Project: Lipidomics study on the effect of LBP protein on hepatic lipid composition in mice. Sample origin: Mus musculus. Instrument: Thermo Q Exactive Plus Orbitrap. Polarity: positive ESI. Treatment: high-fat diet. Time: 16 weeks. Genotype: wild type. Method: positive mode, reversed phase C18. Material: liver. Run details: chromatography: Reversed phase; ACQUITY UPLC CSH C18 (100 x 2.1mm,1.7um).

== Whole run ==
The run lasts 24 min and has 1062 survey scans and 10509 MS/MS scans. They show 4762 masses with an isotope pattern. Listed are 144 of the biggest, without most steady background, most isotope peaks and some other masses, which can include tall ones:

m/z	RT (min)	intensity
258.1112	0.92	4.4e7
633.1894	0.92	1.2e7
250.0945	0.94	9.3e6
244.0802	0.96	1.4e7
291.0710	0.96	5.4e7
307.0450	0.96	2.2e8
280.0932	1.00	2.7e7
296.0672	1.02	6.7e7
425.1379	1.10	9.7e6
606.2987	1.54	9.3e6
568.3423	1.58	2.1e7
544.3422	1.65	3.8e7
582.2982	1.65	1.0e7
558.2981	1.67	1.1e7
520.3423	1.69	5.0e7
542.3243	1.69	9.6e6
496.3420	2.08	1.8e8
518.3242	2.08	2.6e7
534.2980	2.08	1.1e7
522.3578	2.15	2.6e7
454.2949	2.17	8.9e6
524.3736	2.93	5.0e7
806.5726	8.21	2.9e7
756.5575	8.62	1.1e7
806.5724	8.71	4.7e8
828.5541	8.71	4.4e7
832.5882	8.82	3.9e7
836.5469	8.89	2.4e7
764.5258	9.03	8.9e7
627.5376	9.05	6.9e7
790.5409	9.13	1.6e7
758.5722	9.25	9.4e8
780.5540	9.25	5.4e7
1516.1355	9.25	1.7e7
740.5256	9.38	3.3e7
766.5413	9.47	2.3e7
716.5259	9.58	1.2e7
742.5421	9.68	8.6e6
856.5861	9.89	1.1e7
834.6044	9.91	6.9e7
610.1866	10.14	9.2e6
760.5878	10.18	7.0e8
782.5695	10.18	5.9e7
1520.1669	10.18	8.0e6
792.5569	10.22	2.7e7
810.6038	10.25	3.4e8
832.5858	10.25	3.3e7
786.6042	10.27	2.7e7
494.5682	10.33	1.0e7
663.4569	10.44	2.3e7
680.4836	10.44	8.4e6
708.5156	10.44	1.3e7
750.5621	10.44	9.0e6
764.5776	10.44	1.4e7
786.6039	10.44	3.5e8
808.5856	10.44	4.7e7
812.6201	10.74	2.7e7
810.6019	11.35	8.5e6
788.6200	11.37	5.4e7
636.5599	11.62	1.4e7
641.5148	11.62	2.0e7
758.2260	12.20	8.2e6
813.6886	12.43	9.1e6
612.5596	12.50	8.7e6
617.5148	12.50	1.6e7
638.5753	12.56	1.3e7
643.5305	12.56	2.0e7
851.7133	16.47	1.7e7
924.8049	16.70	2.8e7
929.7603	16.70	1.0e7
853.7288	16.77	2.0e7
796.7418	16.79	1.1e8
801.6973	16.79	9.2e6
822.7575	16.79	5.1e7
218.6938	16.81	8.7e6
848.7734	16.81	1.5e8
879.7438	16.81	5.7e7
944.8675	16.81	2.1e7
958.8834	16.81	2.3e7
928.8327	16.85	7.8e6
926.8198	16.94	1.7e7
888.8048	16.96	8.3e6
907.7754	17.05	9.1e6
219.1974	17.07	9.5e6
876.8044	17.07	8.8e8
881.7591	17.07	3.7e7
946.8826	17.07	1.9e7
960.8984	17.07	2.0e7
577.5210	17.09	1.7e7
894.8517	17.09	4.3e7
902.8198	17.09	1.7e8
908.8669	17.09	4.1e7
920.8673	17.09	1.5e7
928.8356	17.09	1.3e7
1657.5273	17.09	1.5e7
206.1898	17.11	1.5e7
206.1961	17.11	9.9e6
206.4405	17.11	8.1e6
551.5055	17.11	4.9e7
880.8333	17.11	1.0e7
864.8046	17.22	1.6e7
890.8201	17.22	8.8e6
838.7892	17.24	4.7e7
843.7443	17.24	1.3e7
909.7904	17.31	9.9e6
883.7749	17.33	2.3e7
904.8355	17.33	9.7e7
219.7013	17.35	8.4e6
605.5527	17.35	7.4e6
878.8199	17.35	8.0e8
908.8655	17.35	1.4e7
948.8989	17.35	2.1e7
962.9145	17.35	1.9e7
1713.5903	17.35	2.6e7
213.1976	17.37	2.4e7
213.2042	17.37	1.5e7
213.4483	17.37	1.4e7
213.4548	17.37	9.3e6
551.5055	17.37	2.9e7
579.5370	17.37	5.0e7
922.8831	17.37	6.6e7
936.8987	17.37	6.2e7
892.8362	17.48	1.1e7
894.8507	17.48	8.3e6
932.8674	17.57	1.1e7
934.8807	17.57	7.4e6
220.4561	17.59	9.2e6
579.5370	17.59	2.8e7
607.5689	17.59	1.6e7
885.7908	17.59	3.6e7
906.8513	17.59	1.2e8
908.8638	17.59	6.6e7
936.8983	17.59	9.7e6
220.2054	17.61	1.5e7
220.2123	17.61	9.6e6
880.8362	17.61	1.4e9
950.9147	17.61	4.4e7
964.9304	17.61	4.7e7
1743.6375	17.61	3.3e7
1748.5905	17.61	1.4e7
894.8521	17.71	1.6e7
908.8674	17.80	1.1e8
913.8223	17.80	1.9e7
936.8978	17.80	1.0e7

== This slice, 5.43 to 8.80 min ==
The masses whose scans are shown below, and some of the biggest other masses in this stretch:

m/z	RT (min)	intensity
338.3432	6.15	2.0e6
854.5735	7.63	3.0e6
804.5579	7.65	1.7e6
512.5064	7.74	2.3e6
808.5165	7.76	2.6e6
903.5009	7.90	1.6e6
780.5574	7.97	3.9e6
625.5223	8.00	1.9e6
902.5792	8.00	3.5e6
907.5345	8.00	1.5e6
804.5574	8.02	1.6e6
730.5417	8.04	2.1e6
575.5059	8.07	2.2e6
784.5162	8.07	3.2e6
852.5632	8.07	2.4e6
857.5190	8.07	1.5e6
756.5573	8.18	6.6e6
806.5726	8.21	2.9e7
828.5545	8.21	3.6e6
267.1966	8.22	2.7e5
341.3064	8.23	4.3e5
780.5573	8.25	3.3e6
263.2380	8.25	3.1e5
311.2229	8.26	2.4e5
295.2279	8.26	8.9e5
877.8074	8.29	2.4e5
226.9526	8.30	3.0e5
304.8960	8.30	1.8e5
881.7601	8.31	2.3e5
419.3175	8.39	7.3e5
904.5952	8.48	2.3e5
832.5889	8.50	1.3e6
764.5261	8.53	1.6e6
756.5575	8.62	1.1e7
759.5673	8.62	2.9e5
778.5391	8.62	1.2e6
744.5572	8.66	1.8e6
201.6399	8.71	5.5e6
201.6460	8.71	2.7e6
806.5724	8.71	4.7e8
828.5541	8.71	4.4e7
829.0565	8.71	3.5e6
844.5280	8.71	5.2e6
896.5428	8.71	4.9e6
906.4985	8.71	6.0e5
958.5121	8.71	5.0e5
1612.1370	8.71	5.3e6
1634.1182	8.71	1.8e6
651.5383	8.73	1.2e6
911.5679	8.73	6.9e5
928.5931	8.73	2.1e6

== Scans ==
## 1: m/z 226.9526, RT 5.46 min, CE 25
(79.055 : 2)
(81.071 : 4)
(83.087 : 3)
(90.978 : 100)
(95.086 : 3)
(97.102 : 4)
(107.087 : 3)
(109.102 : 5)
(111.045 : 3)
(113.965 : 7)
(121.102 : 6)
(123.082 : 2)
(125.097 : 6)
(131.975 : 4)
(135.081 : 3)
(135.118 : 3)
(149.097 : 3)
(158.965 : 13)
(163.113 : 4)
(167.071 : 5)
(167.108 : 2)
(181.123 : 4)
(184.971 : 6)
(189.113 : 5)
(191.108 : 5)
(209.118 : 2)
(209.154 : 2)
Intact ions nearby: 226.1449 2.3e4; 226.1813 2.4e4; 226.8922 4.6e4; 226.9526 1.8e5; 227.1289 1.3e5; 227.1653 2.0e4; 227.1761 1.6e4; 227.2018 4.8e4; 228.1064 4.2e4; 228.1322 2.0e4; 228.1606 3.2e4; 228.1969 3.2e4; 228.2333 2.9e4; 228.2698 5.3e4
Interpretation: Formula: undetermined. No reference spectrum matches. The spectrum may be mixed.

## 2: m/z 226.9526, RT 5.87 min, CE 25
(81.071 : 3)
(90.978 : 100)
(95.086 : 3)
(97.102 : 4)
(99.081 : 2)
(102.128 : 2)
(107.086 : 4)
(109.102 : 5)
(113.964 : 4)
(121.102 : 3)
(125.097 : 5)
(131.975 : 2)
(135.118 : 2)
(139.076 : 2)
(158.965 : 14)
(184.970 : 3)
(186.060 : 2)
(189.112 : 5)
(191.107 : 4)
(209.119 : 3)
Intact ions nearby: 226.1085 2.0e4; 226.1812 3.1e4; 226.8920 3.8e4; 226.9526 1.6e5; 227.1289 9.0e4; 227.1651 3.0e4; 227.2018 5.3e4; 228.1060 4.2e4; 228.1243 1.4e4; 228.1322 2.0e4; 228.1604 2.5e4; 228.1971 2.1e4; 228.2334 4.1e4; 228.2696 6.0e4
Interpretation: Likely salt cluster ion. The spectrum may be mixed.

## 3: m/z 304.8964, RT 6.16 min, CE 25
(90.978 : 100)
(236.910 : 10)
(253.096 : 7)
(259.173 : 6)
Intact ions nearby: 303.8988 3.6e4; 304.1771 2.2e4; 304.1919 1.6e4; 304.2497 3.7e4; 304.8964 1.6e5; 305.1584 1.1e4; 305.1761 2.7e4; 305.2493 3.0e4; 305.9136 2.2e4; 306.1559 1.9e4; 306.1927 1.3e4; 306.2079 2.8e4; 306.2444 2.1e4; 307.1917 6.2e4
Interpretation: Likely inorganic or metal-containing ion. This scan alone may not settle the call.

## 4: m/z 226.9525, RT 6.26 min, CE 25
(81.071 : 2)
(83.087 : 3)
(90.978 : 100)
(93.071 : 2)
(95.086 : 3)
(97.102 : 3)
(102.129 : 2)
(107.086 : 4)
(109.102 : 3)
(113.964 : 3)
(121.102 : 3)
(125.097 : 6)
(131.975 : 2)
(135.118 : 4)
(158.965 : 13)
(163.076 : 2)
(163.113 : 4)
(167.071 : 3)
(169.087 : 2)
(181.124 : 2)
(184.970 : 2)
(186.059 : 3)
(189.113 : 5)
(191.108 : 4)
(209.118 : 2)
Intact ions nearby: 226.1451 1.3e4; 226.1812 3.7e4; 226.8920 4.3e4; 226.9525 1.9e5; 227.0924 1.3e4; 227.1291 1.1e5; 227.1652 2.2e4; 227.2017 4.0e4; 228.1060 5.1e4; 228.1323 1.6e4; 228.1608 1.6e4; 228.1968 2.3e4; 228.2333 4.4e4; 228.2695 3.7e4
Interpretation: Likely salt cluster ion. The spectrum may be mixed.

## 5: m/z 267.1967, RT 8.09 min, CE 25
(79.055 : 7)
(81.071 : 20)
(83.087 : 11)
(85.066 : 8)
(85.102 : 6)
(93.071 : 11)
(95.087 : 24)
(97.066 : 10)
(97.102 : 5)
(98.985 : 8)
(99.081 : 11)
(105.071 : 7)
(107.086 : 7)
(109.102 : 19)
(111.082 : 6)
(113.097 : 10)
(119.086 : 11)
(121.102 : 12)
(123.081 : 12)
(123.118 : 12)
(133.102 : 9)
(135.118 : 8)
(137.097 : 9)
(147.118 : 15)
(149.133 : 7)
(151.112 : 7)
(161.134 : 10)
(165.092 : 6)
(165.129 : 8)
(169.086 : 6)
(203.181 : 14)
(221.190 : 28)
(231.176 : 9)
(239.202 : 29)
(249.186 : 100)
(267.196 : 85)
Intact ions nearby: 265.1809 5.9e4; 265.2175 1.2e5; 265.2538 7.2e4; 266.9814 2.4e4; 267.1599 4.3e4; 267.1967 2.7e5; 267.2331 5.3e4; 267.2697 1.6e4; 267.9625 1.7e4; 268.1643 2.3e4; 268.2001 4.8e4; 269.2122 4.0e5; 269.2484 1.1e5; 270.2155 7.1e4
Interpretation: Precursor loses CO to 239.202, CH2O2 + H2O to 203.181. Low-mass fragments fit 165.129 C11H17O+, 161.134 C12H17+, 149.133 C11H17+, 147.118 C11H15+, 135.118 C10H15+, 133.102 C10H13+, 123.118 C9H15+, 123.081 C8H11O+, 121.102 C9H13+, 119.086 C9H11+, 113.097 C7H13O+, 109.102 C8H13+, 107.086 C8H11+, 105.071 C8H9+, 99.081 C6H11O+, 97.102 C7H13+, 97.066 C6H9O+, 95.087 C7H11+, 93.071 C7H9+, 85.102 C6H13+, 85.066 C5H9O+, 83.087 C6H11+, 81.071 C6H9+, 79.055 C6H7+. Formula: undetermined. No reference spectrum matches.

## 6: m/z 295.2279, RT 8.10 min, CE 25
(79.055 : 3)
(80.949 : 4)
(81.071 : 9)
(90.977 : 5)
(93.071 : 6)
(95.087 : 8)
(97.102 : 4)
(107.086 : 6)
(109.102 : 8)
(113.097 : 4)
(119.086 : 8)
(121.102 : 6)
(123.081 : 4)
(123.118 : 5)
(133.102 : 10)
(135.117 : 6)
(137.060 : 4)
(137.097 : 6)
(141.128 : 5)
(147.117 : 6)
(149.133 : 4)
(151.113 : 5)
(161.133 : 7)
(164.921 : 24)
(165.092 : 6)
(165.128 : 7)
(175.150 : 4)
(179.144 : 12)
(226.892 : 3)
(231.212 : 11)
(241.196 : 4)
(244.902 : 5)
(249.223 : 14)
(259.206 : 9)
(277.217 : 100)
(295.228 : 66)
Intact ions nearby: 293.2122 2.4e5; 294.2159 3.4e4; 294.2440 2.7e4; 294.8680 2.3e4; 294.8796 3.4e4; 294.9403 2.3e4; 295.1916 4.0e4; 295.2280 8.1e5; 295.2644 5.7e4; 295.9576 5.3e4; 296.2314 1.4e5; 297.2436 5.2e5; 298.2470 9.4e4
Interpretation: Ion formula C18H31O3+; adduct and structure open.

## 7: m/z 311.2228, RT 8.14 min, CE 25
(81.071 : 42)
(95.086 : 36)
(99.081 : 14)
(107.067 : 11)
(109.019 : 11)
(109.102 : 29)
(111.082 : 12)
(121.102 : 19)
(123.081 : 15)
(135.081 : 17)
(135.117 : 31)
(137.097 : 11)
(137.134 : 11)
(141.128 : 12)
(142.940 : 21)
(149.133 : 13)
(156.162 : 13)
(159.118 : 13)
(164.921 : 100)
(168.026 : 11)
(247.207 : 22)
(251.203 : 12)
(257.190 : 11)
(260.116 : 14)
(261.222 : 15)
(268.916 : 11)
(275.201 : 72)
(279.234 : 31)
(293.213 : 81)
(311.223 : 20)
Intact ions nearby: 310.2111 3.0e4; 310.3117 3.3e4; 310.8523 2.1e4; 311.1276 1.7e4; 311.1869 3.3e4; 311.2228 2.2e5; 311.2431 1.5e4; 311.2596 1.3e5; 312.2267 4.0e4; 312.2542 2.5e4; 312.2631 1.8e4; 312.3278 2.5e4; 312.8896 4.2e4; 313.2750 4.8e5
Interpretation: Ion formula C18H31O4+; adduct and structure open.
Peaks:
  81.071: C6H9+
  95.086: C7H11+
  99.081: C6H11O+
  109.102: C8H13+
  111.082: C7H11O+
  121.102: C9H13+ loss of C9H18O4
  123.081: C8H11O+ loss of C10H20O3
  135.081: C9H11O+ loss of C9H20O3
  135.117: C10H15+ loss of C8H16O4
  137.097: C9H13O+ loss of C9H18O3
  137.134: C10H17+ loss of C8H14O4
  141.128: C9H17O+ loss of C9H14O3
  149.133: C11H17+ loss of C7H14O4
  159.118: C12H15+
  247.207: C17H27O+ loss of CH2O2 + H2O
  251.203: C16H27O2+ loss of C2H4O2
  293.213: C18H29O3+ loss of H2O
  311.223: precursor

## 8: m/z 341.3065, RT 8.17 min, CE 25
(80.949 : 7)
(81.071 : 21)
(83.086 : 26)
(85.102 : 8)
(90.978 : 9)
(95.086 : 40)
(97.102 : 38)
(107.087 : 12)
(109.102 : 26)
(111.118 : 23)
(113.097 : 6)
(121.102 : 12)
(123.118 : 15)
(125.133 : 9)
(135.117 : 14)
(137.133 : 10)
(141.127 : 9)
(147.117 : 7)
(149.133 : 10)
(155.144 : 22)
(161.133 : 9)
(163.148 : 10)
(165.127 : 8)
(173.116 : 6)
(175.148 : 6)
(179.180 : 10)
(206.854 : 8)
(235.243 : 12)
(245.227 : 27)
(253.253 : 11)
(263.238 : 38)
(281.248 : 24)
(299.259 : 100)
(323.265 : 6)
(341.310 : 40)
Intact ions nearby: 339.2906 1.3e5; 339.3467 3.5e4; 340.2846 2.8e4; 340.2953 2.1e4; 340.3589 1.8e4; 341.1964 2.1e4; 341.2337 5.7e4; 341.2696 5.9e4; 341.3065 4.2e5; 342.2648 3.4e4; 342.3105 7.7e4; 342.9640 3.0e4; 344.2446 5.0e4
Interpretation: C21H41O3+; most likely C21H40O3 as [M+H]+. No structure assigned.
Peaks:
  81.071: C6H9+
  83.086: C6H11+
  85.102: C6H13+
  95.086: C7H11+
  97.102: C7H13+
  107.087: C8H11+
  109.102: C8H13+
  111.118: C8H15+
  113.097: C7H13O+
  121.102: C9H13+
  123.118: C9H15+
  125.133: C9H17+
  135.117: C10H15+
  137.133: C10H17+
  147.117: C11H15+
  149.133: C11H17+
  155.144: C10H19O+ loss of C11H22O2
  161.133: C12H17+
  179.180: C13H23+ loss of C8H18O3
  245.227: C18H29+
  341.310: precursor

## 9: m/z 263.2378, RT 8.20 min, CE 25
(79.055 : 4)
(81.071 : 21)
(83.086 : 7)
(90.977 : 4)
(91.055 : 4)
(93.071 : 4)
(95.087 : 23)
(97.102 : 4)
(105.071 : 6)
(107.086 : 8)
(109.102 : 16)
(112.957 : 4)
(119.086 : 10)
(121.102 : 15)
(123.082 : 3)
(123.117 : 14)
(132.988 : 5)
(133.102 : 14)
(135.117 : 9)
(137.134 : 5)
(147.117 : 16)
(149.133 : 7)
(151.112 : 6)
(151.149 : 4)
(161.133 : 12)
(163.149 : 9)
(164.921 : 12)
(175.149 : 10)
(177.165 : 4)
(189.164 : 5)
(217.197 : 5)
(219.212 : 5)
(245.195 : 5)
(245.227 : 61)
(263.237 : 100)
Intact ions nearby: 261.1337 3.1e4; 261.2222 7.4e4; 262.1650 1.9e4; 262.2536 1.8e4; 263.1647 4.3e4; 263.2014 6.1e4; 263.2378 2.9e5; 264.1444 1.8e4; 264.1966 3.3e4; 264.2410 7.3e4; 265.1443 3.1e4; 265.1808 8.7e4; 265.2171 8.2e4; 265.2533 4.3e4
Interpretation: Precursor loses H2O to 245.227. Low-mass fragments fit 151.149 C11H19+, 137.134 C10H17+, 135.117 C10H15+, 133.102 C10H13+, 123.117 C9H15+, 121.102 C9H13+, 119.086 C9H11+, 109.102 C8H13+, 107.086 C8H11+, 105.071 C8H9+, 97.102 C7H13+, 95.087 C7H11+, 93.071 C7H9+, 91.055 C7H7+, 83.086 C6H11+, 81.071 C6H9+, 79.055 C6H7+. Formula: undetermined. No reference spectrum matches.

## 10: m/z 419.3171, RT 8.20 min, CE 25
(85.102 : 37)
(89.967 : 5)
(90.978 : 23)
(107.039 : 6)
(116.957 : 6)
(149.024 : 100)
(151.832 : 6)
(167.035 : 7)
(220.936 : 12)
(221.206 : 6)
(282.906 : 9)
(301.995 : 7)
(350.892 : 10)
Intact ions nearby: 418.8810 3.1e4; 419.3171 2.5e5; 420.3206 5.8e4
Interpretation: Formula candidates: C26H43O4+, score 0.56. The first would be C26H42O4 as [M+H]+. Assuming C26H43O4+: assigned ions: 167.035 C8H7O4+, 149.024 C8H5O3+, 85.102 C6H13+. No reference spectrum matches.

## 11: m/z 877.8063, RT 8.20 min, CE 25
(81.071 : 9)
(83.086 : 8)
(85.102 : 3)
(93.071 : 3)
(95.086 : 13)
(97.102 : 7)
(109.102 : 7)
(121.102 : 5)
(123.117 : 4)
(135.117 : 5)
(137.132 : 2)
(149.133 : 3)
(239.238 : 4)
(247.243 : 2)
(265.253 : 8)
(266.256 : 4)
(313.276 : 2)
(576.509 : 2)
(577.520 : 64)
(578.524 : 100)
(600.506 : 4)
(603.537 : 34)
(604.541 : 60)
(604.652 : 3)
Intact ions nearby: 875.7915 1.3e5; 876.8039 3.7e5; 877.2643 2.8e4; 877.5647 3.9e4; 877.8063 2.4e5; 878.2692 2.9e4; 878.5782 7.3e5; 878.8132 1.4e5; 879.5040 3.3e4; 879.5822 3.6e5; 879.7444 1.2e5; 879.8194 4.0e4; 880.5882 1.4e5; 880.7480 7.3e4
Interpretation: Ion formula C55H106NO6+; adduct and structure open. What was isolated is the M+1 isotope of that ion.

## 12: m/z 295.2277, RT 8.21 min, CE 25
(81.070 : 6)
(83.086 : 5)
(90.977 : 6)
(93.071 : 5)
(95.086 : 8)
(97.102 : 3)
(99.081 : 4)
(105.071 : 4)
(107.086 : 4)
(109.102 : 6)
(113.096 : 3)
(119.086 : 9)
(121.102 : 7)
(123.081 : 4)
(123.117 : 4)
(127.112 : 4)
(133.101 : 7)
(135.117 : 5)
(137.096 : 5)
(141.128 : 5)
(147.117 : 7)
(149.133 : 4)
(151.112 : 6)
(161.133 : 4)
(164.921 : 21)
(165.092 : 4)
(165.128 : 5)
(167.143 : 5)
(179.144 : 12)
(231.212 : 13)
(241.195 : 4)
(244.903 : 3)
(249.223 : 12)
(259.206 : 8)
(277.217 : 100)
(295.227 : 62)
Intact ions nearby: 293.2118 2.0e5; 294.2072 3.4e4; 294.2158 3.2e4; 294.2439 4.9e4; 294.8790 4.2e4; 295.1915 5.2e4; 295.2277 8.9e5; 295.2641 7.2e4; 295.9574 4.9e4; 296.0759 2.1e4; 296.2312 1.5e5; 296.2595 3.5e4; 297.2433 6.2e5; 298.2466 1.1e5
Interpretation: Precursor loses H2O to 277.217, CH2O2 to 249.223, CH2O2 + H2O to 231.212. Low-mass fragments fit 147.117 C11H15+, 121.102 C9H13+, 119.086 C9H11+, 109.102 C8H13+, 95.086 C7H11+, 93.071 C7H9+, 81.070 C6H9+. Formula: undetermined. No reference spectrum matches.

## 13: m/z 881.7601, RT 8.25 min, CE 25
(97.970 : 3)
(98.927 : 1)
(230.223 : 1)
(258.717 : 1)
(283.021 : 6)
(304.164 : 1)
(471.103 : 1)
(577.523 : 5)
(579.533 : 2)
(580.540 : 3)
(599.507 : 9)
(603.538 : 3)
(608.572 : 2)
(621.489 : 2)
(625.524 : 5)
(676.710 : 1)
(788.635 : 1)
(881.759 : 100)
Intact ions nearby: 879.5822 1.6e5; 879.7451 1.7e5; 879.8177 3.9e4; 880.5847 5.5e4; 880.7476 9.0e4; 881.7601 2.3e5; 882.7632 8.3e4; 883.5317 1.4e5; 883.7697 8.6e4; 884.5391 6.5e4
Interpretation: Ion formula C55H102NaO6+; adduct and structure open. This scan alone may not settle the call.

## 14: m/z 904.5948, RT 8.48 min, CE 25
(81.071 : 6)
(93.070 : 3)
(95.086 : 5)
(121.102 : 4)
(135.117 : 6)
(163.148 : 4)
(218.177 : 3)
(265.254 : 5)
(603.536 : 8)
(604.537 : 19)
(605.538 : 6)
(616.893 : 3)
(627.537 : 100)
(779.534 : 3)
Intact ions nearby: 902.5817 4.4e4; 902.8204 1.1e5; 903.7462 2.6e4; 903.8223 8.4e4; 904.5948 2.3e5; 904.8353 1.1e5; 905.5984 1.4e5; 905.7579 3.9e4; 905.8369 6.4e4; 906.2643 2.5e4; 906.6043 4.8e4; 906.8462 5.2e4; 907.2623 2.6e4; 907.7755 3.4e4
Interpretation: PI 38:4, C47H83O13P, [M+NH4]+; phosphatidylinositol by its class-specific fragments.
Peaks:
  81.071: C6H9+
  95.086: C7H11+
  135.117: C10H15+
  265.254: C18H33O+

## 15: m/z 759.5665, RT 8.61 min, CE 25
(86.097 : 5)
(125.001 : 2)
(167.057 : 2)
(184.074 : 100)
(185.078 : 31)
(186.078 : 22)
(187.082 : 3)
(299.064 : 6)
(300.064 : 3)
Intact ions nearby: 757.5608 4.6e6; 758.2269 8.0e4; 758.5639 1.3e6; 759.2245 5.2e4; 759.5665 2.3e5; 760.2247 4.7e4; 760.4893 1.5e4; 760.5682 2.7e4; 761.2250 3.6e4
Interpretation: Low-mass fragments fit 86.097 C5H12N+. Formula candidates: C41H80N2O8P+, score 0.19. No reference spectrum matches.

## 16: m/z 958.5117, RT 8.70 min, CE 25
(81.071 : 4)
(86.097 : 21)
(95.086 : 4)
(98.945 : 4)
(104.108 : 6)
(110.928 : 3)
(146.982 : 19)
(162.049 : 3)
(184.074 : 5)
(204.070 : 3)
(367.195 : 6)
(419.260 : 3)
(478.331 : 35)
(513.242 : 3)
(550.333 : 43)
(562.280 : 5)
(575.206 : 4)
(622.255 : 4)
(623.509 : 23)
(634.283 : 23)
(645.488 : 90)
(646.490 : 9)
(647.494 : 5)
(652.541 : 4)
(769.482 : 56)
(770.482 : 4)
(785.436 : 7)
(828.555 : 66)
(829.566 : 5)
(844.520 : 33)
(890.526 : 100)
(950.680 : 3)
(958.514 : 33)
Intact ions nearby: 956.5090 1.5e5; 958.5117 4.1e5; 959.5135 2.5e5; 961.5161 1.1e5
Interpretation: Low-mass fragments fit 104.108 C5H14NO+, 86.097 C5H12N+. Formula: undetermined. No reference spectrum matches.

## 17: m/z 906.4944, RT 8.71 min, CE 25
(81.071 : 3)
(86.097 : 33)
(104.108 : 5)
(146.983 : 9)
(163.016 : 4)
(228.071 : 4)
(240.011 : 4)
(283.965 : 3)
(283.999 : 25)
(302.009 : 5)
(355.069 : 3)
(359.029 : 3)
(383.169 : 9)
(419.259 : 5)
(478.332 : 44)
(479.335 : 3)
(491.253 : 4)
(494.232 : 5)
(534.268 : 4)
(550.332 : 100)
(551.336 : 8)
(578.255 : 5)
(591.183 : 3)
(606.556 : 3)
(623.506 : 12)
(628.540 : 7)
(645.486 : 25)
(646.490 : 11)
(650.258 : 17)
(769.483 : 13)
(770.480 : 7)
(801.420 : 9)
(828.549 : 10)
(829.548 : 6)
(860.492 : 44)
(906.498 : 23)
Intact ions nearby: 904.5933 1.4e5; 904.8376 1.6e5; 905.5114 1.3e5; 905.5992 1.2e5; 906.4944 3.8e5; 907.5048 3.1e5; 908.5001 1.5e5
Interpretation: Precursor loses CH2O2 to 860.492. Low-mass fragments fit 86.097 C5H12N+. Formula: undetermined. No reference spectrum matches.

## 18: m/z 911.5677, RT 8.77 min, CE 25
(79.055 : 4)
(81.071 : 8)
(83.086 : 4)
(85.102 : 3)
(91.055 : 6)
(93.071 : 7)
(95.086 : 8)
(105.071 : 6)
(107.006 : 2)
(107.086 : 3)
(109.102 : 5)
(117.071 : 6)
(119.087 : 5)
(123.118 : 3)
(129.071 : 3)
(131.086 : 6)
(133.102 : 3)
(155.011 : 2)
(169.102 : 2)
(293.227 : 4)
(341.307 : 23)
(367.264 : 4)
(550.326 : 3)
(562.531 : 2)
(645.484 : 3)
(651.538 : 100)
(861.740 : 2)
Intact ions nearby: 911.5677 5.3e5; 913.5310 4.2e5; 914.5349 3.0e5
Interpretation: Likely the lipid PI 40:6 (C49H83O13P, [M+H]+).
Peaks:
  79.055: C6H7+
  81.071: C6H9+
  83.086: C6H11+
  91.055: C7H7+
  93.071: C7H9+
  95.086: C7H11+
  105.071: C8H9+
  109.102: C8H13+
  117.071: C9H9+
  119.087: C9H11+
  131.086: C10H11+
  341.307: C21H41O3+

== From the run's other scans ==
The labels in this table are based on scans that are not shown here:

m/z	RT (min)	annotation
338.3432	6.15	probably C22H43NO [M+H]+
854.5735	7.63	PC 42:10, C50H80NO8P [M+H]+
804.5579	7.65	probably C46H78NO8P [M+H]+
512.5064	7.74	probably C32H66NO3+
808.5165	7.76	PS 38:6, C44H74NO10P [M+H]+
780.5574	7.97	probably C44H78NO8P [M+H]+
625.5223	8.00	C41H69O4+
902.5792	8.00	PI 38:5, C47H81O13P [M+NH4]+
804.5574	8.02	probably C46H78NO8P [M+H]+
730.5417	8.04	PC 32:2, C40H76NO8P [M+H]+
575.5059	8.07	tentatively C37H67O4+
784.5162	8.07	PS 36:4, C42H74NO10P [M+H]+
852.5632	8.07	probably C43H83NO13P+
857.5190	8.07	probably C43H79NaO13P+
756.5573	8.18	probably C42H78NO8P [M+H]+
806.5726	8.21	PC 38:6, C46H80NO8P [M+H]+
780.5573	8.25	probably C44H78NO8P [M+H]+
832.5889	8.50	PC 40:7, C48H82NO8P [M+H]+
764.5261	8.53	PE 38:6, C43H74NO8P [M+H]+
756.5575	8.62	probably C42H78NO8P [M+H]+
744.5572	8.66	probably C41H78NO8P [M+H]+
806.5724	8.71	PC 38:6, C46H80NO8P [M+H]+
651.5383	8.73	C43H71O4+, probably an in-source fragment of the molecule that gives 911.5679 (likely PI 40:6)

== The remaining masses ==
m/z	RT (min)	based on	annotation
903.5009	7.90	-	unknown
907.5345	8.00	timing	probably [M+Na]+ of the molecule that gives 902.5792 (PI 38:5)
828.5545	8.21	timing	probably [M+Na]+ of the molecule that gives 806.5726 (PC 38:6)
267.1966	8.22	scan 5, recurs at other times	unknown (perhaps background, or a peak's tail)
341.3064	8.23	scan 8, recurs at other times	probably C21H40O3 [M+H]+ (perhaps background, or a peak's tail)
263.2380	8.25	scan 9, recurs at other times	unknown (perhaps background, or a peak's tail)
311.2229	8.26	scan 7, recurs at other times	C18H31O4+ (perhaps background, or a peak's tail)
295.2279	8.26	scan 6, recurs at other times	probably C18H31O3+ (perhaps background, or a peak's tail)
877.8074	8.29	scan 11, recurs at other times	perhaps an isotope peak of C55H106NO6+ (perhaps background, or a peak's tail)
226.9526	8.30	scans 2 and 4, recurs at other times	probably a salt cluster ion (perhaps background, or a peak's tail)
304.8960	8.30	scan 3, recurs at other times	probably an inorganic or metal-containing ion (perhaps background, or a peak's tail)
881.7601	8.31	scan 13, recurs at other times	probably C55H102NaO6+ (perhaps background, or a peak's tail)
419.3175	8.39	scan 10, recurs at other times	unknown (perhaps background, or a peak's tail)
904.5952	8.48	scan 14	PI 38:4, C47H83O13P [M+NH4]+
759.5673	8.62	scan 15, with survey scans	probably an isotope peak of 756.5575
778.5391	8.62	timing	probably [M+Na]+ of the molecule that gives 756.5575 (C42H78NO8P)
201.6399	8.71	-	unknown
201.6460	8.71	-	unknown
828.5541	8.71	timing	probably [M+Na]+ of the molecule that gives 806.5724 (PC 38:6)
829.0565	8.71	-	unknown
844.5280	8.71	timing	probably [M+K]+ of the molecule that gives 806.5724 (PC 38:6)
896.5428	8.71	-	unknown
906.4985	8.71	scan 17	unknown
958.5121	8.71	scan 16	unknown
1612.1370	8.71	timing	probably [2M+H]+ of the molecule that gives 806.5724 (PC 38:6)
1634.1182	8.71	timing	probably [2M+Na]+ of the molecule that gives 806.5724 (PC 38:6)
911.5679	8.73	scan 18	likely PI 40:6, C49H83O13P [M+H]+
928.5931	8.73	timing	probably [M+NH4]+ of the molecule that gives 911.5679 (likely PI 40:6)

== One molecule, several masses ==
- At 8.00 min, 2 masses probably come from one molecule, PI 38:5 (C47H81O13P): 902.5792 [M+NH4]+ and 907.5345 [M+Na]+.
- At 8.21 min, 2 masses probably come from one molecule, PC 38:6 (C46H80NO8P): 806.5726 [M+H]+ and 828.5545 [M+Na]+.
- At 8.62 min, 2 masses probably come from one molecule, C42H78NO8P: 756.5575 [M+H]+ and 778.5391 [M+Na]+.
- At 8.71 min, 5 masses probably come from one molecule, PC 38:6 (C46H80NO8P): 806.5724 [M+H]+, 828.5541 [M+Na]+, 844.5280 [M+K]+, 1612.1370 [2M+H]+ and 1634.1182 [2M+Na]+.
- At 8.73 min, 3 masses probably come from one molecule, likely PI 40:6 (C49H83O13P): 911.5679 [M+H]+, 928.5931 [M+NH4]+ and 651.5383 fragment.